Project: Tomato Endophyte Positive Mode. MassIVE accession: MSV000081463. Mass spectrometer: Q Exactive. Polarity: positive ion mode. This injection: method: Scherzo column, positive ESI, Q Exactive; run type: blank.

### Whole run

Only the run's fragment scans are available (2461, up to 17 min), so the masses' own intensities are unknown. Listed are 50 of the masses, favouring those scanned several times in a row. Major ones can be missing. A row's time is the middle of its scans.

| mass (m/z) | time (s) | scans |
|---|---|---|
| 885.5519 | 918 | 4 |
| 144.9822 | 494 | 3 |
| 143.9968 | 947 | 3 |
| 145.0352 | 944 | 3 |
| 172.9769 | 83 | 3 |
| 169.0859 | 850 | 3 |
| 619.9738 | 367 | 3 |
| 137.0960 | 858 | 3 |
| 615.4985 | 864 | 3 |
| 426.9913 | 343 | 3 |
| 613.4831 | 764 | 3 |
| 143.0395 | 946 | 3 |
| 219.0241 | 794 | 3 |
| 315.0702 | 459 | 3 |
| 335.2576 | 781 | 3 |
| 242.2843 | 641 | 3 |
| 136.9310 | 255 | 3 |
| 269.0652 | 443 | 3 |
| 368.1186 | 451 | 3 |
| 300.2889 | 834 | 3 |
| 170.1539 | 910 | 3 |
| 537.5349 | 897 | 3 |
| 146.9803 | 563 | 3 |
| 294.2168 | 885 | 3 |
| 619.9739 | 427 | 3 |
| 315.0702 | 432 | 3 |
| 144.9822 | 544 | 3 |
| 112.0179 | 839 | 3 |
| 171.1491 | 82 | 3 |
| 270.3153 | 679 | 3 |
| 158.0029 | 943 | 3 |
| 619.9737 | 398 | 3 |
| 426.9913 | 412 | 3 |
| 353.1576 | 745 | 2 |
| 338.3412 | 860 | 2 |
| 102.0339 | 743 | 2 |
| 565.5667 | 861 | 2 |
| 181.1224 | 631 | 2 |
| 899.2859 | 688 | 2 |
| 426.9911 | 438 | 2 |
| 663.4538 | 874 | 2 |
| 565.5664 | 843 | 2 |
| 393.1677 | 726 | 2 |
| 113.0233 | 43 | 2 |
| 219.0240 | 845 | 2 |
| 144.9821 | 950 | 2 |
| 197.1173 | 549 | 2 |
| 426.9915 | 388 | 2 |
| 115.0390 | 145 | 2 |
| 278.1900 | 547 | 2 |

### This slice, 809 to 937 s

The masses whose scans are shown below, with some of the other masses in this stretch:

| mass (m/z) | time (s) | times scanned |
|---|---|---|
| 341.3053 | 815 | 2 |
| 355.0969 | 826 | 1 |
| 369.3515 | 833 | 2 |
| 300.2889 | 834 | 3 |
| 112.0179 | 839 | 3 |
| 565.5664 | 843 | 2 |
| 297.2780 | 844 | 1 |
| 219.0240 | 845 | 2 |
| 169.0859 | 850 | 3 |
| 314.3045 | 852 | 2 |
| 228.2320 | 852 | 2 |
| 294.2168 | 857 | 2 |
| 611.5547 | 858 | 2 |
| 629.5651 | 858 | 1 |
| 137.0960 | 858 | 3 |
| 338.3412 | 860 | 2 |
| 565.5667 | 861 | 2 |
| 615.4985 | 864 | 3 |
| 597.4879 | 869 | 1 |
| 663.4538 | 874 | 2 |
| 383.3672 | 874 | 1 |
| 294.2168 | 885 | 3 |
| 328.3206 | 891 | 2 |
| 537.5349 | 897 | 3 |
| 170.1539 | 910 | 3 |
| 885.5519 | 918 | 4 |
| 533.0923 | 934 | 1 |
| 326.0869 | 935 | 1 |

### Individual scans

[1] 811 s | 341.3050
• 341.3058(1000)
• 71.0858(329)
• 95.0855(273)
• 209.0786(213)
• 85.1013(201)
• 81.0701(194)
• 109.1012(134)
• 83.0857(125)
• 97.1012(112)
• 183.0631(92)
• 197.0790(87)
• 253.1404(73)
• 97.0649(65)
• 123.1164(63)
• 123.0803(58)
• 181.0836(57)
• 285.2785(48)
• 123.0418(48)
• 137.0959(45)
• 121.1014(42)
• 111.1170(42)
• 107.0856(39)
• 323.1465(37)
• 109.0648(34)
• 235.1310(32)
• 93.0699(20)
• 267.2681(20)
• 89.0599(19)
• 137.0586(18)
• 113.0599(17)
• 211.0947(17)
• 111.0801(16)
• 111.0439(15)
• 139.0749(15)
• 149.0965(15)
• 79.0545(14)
Tentatively the lipid MG 18:0 (C21H42O4, [M+H-H2O]+). Confidence 0.70.
Peak assignments:
m/z 71.0858 C5H11+
m/z 79.0545 C6H7+
m/z 81.0701 C6H9+
m/z 83.0857 C6H11+
m/z 85.1013 C6H13+
m/z 93.0699 C7H9+
m/z 95.0855 C7H11+
m/z 97.0649 C6H9O+
m/z 97.1012 C7H13+
m/z 107.0856 C8H11+
m/z 109.0648 C7H9O+
m/z 109.1012 C8H13+
m/z 111.0439 C6H7O2+
m/z 111.0801 C7H11O+
m/z 111.1170 C8H15+
m/z 113.0599 C6H9O2+
m/z 121.1014 C9H13+
m/z 123.0803 C8H11O+
m/z 123.1164 C9H15+
m/z 137.0959 C9H13O+
m/z 139.0749 C8H11O2+
m/z 149.0965 C10H13O+
m/z 267.2681 C18H35O+ loss of C3H6O2
m/z 285.2785 C18H37O2+ loss of C3H4O
m/z 341.3058 precursor

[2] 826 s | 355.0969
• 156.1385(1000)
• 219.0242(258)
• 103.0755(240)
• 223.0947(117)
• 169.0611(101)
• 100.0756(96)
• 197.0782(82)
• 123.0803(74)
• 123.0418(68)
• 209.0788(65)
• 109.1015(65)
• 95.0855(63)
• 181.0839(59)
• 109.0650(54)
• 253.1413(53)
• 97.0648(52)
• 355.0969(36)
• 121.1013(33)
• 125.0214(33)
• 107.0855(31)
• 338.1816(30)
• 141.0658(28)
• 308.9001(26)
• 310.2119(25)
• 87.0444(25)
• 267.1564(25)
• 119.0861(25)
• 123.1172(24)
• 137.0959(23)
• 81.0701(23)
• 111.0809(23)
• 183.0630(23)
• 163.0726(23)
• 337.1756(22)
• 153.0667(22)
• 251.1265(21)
Low-mass fragments fit 169.0611 C7H9N2O3+, 123.0803 C8H11O+, 109.1015 C8H13+, 109.0650 C7H9O+, 103.0755 C5H11O2+, 100.0756 C5H10NO+, 97.0648 C6H9O+, 95.0855 C7H11+.

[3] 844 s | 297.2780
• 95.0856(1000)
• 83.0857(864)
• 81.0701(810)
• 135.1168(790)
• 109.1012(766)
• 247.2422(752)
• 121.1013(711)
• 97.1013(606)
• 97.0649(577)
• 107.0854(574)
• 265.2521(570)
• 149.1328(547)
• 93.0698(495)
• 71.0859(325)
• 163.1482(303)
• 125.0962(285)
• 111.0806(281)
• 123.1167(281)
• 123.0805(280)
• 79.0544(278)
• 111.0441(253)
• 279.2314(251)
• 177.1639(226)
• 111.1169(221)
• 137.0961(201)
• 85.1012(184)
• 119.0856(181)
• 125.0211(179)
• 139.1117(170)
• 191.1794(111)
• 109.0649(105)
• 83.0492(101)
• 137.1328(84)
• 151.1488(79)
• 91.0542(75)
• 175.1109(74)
Ion formula C19H37O2+; adduct and structure open. Confidence 1.00. Likely class: Fatty Acyls.
Peak assignments:
m/z 71.0859 C5H11+
m/z 79.0544 C6H7+
m/z 81.0701 C6H9+
m/z 83.0492 C5H7O+
m/z 83.0857 C6H11+
m/z 85.1012 C6H13+
m/z 91.0542 C7H7+
m/z 93.0698 C7H9+
m/z 95.0856 C7H11+
m/z 97.0649 C6H9O+
m/z 97.1013 C7H13+
m/z 107.0854 C8H11+
m/z 109.0649 C7H9O+
m/z 109.1012 C8H13+ loss of C11H24O2
m/z 111.0806 C7H11O+ loss of C12H26O
m/z 111.1169 C8H15+ loss of C11H22O2
m/z 119.0856 C9H11+
m/z 121.1013 C9H13+
m/z 123.0805 C8H11O+
m/z 123.1167 C9H15+ loss of C10H22O2
m/z 125.0962 C8H13O+ loss of C11H24O
m/z 135.1168 C10H15+
m/z 137.0961 C9H13O+
m/z 137.1328 C10H17+ loss of C9H20O2
m/z 139.1117 C9H15O+ loss of C10H22O
m/z 149.1328 C11H17+
m/z 151.1488 C11H19+ loss of C8H18O2
m/z 163.1482 C12H19+
m/z 247.2422 C18H31+
m/z 265.2521 C18H33O+ loss of CH4O

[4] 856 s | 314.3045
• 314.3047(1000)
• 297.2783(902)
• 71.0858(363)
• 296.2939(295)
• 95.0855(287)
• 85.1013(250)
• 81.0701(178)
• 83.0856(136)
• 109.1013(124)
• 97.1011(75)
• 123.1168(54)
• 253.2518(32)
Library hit: Heptadecanoyl Ethanolamide; C19H39NO2; [M+H]+; CCCCCCCCCCCCCCCCC(=O)NCCO. In shorthand, NAE 17:0. Chain, branch and double-bond positions are not determined.
Peak assignments:
m/z 71.0858 C5H11+
m/z 81.0701 C6H9+
m/z 83.0856 C6H11+
m/z 85.1013 C6H13+
m/z 95.0855 C7H11+
m/z 97.1011 C7H13+
m/z 109.1013 C8H13+
m/z 123.1168 C9H15+
m/z 253.2518 C17H33O+ loss of C2H7NO
m/z 296.2939 C19H38NO+ loss of H2O
m/z 297.2783 C19H37O2+ loss of NH3
m/z 314.3047 precursor

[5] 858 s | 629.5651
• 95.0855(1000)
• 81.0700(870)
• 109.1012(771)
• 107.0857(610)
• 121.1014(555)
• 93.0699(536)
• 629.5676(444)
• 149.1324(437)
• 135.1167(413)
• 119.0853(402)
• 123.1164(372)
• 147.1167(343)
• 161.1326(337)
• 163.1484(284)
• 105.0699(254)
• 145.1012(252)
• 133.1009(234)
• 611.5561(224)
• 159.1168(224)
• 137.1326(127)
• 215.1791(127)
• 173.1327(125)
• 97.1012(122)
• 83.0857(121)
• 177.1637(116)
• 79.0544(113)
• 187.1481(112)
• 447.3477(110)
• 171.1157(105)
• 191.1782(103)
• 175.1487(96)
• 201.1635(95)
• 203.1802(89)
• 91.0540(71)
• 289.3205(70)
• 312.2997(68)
Best formula C45H72O as [M+H]+; not identified further.
Peak assignments:
m/z 79.0544 C6H7+
m/z 81.0700 C6H9+
m/z 83.0857 C6H11+
m/z 91.0540 C7H7+
m/z 93.0699 C7H9+
m/z 95.0855 C7H11+
m/z 97.1012 C7H13+
m/z 105.0699 C8H9+
m/z 107.0857 C8H11+
m/z 109.1012 C8H13+
m/z 119.0853 C9H11+
m/z 121.1014 C9H13+
m/z 123.1164 C9H15+
m/z 133.1009 C10H13+
m/z 135.1167 C10H15+
m/z 137.1326 C10H17+
m/z 145.1012 C11H13+
m/z 147.1167 C11H15+
m/z 149.1324 C11H17+
m/z 159.1168 C12H15+
m/z 161.1326 C12H17+
m/z 163.1484 C12H19+
m/z 173.1327 C13H17+
m/z 175.1487 C13H19+
m/z 177.1637 C13H21+
m/z 187.1481 C14H19+
m/z 201.1635 C15H21+
m/z 203.1802 C15H23+
m/z 215.1791 C16H23+
m/z 611.5561 C45H71+ loss of H2O
m/z 629.5676 precursor

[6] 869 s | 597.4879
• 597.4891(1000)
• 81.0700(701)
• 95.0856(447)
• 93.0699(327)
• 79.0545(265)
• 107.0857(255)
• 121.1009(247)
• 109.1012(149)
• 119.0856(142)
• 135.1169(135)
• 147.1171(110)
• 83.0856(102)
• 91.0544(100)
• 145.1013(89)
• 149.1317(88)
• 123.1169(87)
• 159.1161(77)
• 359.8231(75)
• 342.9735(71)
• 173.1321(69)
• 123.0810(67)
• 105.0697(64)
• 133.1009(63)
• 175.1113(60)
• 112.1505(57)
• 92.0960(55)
Ion formula C39H65O4+; adduct and structure open. Confidence 1.00.
Peak assignments:
m/z 79.0545 C6H7+
m/z 81.0700 C6H9+
m/z 83.0856 C6H11+
m/z 91.0544 C7H7+
m/z 93.0699 C7H9+
m/z 95.0856 C7H11+
m/z 105.0697 C8H9+
m/z 107.0857 C8H11+
m/z 109.1012 C8H13+
m/z 119.0856 C9H11+
m/z 121.1009 C9H13+
m/z 123.0810 C8H11O+
m/z 123.1169 C9H15+
m/z 133.1009 C10H13+
m/z 135.1169 C10H15+
m/z 145.1013 C11H13+
m/z 147.1171 C11H15+
m/z 149.1317 C11H17+
m/z 159.1161 C12H15+
m/z 173.1321 C13H17+
m/z 175.1113 C12H15O+
m/z 597.4891 precursor

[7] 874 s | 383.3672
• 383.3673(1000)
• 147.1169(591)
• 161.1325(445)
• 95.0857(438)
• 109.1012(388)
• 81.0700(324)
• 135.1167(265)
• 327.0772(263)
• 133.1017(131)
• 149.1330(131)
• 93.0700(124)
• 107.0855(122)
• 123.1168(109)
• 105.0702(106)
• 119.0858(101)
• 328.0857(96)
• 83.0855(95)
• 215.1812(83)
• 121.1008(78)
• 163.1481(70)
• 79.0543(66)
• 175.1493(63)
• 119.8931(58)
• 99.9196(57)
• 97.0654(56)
Ion formula C28H47+; adduct and structure open. Confidence 1.00.
Structure candidates, most likely first:
0.26 Campesterol, CC(C)C(C)CCC(C)C1CCC2C3CC=C4CC(O)CCC4(C)C3CCC12C as [M+H-H2O]+
0.04 6alpha-hydroxycampestanol, CC(C)C(C)CCC(C)C1CCC2C3CC(O)C4CC(O)CCC4(C)C3CCC12C as [M+H-2H2O]+
0.70 not listed
Peak assignments:
m/z 79.0543 C6H7+
m/z 81.0700 C6H9+
m/z 83.0855 C6H11+
m/z 93.0700 C7H9+
m/z 95.0857 C7H11+
m/z 105.0702 C8H9+
m/z 107.0855 C8H11+
m/z 109.1012 C8H13+
m/z 119.0858 C9H11+
m/z 121.1008 C9H13+
m/z 123.1168 C9H15+
m/z 133.1017 C10H13+
m/z 135.1167 C10H15+
m/z 147.1169 C11H15+
m/z 149.1330 C11H17+
m/z 161.1325 C12H17+
m/z 163.1481 C12H19+
m/z 383.3673 precursor

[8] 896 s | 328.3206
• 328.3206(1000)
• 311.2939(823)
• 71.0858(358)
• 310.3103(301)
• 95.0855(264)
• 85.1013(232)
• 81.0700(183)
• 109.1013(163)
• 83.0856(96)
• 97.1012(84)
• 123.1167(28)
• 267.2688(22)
Likely NAE 18:0, CCCCCCCCCCCCCCCCCC(=O)NCCO or a close isomer (C20H41NO2, [M+H]+). Confidence 0.81. Likely class: Organonitrogen compounds.
Peak assignments:
m/z 71.0858 C5H11+
m/z 81.0700 C6H9+
m/z 83.0856 C6H11+
m/z 85.1013 C6H13+
m/z 95.0855 C7H11+
m/z 97.1012 C7H13+
m/z 109.1013 C8H13+
m/z 310.3103 C20H40NO+ loss of H2O
m/z 311.2939 C20H39O2+ loss of NH3
m/z 328.3206 precursor

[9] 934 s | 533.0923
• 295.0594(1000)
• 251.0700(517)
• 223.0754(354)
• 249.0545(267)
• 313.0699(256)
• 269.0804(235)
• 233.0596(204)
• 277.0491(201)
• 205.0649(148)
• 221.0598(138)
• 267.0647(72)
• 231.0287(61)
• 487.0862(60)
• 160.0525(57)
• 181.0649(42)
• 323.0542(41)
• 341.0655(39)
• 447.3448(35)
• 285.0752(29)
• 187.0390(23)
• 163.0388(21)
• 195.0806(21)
Level 4: C24H21O14+.
Peak assignments:
m/z 181.0649 C13H9O+
m/z 205.0649 C15H9O+
m/z 221.0598 C15H9O2+
m/z 223.0754 C15H11O2+
m/z 231.0287 C12H7O5+
m/z 233.0596 C16H9O2+
m/z 249.0545 C16H9O3+
m/z 251.0700 C16H11O3+
m/z 267.0647 C16H11O4+
m/z 269.0804 C16H13O4+
m/z 277.0491 C17H9O4+
m/z 295.0594 C17H11O5+
m/z 313.0699 C17H13O6+
m/z 323.0542 C18H11O6+
m/z 487.0862 C23H19O12+ loss of CH2O2

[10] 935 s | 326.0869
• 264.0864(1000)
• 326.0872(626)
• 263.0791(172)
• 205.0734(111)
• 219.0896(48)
Best formula C14H15NO8 as [M+H]+; not identified further.
Peak assignments:
m/z 205.0734 C11H11NO3+•
m/z 263.0791 C13H13NO5+•
m/z 264.0864 C13H14NO5+ loss of CH2O3
m/z 326.0872 precursor

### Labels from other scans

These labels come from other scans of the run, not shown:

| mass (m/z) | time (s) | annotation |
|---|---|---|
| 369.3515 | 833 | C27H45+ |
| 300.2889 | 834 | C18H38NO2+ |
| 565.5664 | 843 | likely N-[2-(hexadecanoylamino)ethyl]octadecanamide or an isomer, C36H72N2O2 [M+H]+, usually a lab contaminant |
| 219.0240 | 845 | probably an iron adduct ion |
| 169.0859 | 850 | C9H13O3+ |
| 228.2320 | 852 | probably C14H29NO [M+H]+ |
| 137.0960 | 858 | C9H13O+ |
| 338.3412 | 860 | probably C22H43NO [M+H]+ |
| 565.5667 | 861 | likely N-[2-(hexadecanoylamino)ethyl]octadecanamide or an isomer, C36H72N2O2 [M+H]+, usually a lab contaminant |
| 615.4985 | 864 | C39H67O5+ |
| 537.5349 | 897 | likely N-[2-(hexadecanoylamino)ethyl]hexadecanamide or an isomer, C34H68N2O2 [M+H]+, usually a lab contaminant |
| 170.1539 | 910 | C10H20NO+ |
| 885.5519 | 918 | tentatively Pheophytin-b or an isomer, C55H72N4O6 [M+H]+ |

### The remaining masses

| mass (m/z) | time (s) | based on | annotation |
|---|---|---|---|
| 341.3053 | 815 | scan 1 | tentatively MG 18:0, C21H42O4 [M+H-H2O]+ |
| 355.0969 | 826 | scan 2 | unknown |
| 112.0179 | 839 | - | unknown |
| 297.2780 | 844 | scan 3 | C19H37O2+ |
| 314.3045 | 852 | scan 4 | putatively Heptadecanoyl Ethanolamide or an isomer, C19H39NO2 [M+H]+ |
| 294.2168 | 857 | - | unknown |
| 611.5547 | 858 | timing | probably [M+H-H2O]+ of the molecule that gives 629.5651 (C45H72O) |
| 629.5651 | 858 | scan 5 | probably C45H72O [M+H]+ |
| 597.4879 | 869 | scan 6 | C39H65O4+ |
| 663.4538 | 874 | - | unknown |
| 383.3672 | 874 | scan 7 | C28H47+ |
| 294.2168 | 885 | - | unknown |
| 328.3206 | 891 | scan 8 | likely NAE 18:0 or an isomer, C20H41NO2 [M+H]+ |
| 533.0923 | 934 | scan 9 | C24H21O14+ |
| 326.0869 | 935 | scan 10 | probably C14H15NO8 [M+H]+ |

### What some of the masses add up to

- At 858 s, 2 masses probably come from one molecule, C45H72O: 629.5651 [M+H]+ and 611.5547 [M+H-H2O]+.